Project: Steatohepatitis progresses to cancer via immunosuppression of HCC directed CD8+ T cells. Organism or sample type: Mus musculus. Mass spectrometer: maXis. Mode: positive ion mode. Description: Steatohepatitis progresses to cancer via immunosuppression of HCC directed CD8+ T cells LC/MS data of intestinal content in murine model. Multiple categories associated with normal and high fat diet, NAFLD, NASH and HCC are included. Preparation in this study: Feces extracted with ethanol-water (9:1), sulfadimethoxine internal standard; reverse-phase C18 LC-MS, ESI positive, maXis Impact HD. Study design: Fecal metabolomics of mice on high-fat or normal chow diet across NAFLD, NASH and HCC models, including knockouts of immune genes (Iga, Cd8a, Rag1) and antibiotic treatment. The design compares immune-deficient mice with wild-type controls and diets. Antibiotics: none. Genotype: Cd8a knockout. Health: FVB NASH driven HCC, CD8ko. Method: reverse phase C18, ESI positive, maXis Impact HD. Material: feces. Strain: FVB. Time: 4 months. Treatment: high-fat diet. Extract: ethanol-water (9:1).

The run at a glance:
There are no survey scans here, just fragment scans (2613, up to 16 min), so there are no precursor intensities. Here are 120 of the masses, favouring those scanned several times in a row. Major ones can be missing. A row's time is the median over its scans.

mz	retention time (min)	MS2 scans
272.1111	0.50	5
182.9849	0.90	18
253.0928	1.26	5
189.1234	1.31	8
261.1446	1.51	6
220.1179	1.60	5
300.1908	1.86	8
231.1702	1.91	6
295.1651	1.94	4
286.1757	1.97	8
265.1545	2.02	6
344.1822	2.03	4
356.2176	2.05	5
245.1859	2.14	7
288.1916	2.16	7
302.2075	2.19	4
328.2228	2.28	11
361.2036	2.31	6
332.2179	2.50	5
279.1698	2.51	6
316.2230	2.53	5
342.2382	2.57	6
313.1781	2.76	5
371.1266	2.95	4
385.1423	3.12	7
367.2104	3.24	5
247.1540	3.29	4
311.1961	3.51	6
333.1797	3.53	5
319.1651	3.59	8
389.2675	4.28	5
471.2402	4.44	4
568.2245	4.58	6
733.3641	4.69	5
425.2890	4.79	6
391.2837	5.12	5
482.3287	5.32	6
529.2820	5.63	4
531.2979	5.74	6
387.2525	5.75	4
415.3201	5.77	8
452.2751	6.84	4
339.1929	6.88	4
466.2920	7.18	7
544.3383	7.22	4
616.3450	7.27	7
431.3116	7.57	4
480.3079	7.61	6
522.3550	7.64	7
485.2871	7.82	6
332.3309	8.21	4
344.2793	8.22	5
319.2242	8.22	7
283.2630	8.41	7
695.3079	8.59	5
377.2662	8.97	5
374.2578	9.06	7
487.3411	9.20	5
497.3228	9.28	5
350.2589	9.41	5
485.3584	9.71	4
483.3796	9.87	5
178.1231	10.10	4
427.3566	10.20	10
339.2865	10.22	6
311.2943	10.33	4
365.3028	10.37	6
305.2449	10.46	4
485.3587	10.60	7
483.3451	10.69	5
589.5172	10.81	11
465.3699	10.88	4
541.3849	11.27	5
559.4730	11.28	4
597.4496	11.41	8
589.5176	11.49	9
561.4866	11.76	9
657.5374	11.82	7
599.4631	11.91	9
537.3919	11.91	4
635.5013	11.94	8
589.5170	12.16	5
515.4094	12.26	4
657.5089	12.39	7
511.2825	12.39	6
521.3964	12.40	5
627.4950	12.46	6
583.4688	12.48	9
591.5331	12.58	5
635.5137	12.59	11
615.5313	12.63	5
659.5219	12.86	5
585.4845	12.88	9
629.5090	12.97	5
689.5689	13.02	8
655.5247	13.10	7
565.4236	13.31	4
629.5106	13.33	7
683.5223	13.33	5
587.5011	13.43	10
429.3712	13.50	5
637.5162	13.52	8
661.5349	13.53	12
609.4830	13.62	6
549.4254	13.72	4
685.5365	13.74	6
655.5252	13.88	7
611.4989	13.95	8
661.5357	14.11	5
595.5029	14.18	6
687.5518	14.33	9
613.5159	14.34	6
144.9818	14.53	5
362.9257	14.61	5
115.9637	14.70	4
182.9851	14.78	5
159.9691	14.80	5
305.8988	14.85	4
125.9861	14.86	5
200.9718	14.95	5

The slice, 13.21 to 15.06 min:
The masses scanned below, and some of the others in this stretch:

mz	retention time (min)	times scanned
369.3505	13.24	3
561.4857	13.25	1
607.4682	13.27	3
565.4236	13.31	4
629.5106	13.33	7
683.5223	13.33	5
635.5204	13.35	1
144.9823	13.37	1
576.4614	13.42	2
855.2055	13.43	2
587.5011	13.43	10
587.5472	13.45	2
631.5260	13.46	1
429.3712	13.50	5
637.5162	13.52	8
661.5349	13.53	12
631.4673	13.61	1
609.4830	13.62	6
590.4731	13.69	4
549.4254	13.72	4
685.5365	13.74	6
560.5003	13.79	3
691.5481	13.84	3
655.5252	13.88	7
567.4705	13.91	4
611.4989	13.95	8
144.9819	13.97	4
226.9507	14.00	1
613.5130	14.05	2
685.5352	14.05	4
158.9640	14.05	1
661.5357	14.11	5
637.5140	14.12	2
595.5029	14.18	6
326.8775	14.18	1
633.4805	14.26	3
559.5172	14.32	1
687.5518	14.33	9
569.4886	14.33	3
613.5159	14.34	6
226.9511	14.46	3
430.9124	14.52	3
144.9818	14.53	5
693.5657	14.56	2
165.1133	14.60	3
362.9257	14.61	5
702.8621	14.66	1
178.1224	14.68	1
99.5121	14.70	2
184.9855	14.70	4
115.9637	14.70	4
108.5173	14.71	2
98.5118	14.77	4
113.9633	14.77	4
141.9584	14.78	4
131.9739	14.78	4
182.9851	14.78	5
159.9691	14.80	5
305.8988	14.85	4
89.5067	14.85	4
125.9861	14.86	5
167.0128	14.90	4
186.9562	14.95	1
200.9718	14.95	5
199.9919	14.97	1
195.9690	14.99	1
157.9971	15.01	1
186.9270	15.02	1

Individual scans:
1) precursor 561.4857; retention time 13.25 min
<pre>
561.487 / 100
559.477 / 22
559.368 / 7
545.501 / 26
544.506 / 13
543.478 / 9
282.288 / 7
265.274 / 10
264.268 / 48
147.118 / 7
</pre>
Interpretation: Best ion formula, uncertain: C36H65O4+. This scan alone may not settle the call.

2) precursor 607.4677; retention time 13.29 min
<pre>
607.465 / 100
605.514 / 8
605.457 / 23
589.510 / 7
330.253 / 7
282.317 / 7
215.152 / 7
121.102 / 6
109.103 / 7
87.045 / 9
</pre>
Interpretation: No formula scored well. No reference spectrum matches.

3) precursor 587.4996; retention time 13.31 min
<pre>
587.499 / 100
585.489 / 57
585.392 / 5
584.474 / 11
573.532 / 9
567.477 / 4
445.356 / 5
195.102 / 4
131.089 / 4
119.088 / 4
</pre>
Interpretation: Best ion formula, uncertain: C36H68NaO4+. This scan alone may not settle the call.

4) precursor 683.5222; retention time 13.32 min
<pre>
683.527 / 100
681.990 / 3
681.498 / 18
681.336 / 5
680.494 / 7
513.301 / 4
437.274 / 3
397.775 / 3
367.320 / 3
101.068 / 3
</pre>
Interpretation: Best ion formula, uncertain: C43H71O6+. This scan alone may not settle the call.

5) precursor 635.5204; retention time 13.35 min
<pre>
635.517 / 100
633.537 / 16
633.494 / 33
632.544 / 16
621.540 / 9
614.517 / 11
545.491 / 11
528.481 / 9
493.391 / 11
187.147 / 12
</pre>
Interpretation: No formula scored well. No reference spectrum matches.

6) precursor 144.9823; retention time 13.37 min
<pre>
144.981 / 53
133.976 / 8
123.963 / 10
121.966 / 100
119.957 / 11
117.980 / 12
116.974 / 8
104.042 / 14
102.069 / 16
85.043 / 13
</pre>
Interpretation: Reads as inorganic or metal-containing ion. Estimated probability 0.80.

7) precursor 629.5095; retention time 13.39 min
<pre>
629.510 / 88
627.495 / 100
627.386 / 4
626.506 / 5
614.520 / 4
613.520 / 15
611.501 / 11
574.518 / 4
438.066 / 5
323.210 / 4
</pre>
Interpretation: Mass differences fit H2O to 611.501. Best ion formula, uncertain: C38H70NaO5+. Another ion of the same compound would help confirm this.

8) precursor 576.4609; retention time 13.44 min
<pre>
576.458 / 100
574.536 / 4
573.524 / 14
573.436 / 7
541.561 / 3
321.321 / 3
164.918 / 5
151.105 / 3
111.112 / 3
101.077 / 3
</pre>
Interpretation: Best ion formula, uncertain: C33H63NNaO5+. Another ion of the same compound would help confirm this.

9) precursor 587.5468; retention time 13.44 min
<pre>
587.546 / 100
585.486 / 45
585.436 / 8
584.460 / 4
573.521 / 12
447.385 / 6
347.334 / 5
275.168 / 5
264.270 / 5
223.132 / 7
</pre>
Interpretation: Best ion formula, uncertain: C36H72N2NaO2+. Another ion of the same compound would help confirm this.

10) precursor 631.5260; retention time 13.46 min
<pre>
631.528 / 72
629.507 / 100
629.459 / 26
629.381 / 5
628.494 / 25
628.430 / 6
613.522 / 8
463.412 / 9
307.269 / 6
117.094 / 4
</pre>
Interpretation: Best ion formula, uncertain: C40H71O5+. This scan alone may not settle the call. Some main peaks are unassigned, so the spectrum may be mixed.

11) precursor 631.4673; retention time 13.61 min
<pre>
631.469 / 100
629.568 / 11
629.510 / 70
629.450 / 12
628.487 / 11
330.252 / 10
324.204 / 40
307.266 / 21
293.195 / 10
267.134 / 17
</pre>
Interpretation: Best ion formula, uncertain: C40H64NaO4+. Another ion of the same compound would help confirm this.

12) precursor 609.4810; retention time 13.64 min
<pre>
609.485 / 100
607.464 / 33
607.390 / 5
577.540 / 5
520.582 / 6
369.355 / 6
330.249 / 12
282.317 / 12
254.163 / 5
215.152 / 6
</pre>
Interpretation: No formula scored well. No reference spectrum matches.

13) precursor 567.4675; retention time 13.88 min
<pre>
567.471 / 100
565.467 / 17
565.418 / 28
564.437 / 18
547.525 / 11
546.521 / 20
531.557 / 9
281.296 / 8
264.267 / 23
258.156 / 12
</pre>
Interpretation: No formula scored well. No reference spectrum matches.

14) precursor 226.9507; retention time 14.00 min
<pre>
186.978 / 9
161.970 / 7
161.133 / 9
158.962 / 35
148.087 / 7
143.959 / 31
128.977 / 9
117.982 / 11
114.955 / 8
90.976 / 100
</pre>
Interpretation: Reads as salt cluster ion. Estimated probability 0.97.

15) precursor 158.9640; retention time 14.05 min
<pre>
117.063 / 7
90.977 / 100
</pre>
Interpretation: Reads as salt cluster ion. This scan alone may not settle the call. Estimated probability 0.95.

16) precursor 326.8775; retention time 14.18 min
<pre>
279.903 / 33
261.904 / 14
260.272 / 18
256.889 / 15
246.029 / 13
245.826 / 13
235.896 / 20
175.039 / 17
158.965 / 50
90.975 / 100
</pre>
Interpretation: Reads as inorganic or metal-containing ion. Estimated probability 0.65.

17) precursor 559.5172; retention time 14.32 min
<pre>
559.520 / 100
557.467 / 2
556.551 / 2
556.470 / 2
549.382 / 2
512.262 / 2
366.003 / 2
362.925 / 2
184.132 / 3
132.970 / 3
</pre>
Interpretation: Best ion formula, uncertain: C34H68N2NaO2+. Another ion of the same compound would help confirm this.

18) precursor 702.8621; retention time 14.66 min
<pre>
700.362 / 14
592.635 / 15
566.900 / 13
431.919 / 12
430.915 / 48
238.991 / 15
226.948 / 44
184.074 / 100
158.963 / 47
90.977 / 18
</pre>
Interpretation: Reads as salt cluster ion. This scan alone may not settle the call. Estimated probability 0.89.

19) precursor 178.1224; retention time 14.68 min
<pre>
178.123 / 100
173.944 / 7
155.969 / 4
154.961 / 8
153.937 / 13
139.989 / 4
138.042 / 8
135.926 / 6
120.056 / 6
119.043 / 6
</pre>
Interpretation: Best ion formula, uncertain: C11H16NO+.

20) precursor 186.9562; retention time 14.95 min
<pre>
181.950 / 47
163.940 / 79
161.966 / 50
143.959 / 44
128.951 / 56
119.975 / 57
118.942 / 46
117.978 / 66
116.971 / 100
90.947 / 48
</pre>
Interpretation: Reads as inorganic or metal-containing ion. Estimated probability 0.80.

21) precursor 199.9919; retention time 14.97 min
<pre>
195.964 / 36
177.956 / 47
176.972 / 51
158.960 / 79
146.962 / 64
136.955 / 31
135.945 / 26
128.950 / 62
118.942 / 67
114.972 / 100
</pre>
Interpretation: Reads as inorganic or metal-containing ion. Estimated probability 0.65.

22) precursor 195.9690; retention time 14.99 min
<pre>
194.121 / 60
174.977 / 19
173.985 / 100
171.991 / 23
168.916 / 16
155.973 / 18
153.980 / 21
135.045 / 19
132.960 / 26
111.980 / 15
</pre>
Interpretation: Reads as inorganic or metal-containing ion. Estimated probability 0.65.

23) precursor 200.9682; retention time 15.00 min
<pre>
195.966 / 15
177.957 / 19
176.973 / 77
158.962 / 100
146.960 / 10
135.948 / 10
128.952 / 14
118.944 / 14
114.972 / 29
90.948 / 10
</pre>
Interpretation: Reads as inorganic or metal-containing ion. Estimated probability 0.80.

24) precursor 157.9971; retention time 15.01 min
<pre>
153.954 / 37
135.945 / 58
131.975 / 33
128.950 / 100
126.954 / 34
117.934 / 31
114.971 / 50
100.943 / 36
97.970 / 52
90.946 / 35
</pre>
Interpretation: Reads as inorganic or metal-containing ion. Estimated probability 0.65.

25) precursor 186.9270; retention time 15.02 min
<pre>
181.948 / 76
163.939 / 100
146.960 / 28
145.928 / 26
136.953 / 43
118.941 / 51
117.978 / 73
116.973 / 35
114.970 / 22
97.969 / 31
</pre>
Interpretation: Reads as inorganic or metal-containing ion. Estimated probability 0.65.

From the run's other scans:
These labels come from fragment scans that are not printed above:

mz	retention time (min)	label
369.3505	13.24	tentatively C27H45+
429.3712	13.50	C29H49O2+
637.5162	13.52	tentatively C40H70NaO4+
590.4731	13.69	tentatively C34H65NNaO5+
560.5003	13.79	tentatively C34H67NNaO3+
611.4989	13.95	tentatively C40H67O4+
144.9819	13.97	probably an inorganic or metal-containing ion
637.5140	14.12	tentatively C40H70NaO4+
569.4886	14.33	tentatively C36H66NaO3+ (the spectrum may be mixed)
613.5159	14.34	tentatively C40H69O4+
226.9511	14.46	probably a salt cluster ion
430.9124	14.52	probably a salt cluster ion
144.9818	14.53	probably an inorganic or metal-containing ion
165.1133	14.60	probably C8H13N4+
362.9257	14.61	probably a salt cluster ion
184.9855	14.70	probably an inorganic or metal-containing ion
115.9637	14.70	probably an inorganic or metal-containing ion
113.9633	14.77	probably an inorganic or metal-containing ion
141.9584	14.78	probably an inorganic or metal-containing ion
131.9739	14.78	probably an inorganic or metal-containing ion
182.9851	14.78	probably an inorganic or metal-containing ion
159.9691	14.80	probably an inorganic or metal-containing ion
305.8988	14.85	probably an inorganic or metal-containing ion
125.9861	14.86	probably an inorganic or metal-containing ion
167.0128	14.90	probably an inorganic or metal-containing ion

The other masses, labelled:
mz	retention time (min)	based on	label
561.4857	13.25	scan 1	tentatively C36H65O4+
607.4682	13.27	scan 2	unlabelled
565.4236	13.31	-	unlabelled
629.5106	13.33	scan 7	tentatively C38H70NaO5+
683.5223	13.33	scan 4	tentatively C43H71O6+
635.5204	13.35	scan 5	unlabelled
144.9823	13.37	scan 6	probably an inorganic or metal-containing ion
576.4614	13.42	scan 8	tentatively C33H63NNaO5+
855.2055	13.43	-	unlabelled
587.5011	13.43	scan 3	tentatively C36H68NaO4+
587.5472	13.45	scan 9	tentatively C36H72N2NaO2+
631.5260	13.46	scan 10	tentatively C40H71O5+ (the spectrum may be mixed)
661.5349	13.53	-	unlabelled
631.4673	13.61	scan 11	tentatively C40H64NaO4+
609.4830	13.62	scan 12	unlabelled
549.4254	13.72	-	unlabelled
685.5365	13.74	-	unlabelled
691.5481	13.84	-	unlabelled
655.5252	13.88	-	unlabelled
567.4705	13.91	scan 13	unlabelled
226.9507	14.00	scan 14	probably a salt cluster ion
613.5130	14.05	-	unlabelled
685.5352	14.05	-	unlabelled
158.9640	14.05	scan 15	probably a salt cluster ion
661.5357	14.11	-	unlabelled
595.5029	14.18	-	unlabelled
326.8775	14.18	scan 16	probably an inorganic or metal-containing ion
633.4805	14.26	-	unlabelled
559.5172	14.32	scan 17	tentatively C34H68N2NaO2+
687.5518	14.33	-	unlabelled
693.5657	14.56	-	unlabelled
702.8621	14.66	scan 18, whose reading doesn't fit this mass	unlabelled
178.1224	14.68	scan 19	tentatively C11H16NO+
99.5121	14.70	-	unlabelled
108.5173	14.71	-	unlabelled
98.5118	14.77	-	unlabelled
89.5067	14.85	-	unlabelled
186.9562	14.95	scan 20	probably an inorganic or metal-containing ion
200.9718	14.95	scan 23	probably an inorganic or metal-containing ion
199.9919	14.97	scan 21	probably an inorganic or metal-containing ion
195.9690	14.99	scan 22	probably an inorganic or metal-containing ion
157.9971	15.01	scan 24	probably an inorganic or metal-containing ion
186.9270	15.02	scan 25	probably an inorganic or metal-containing ion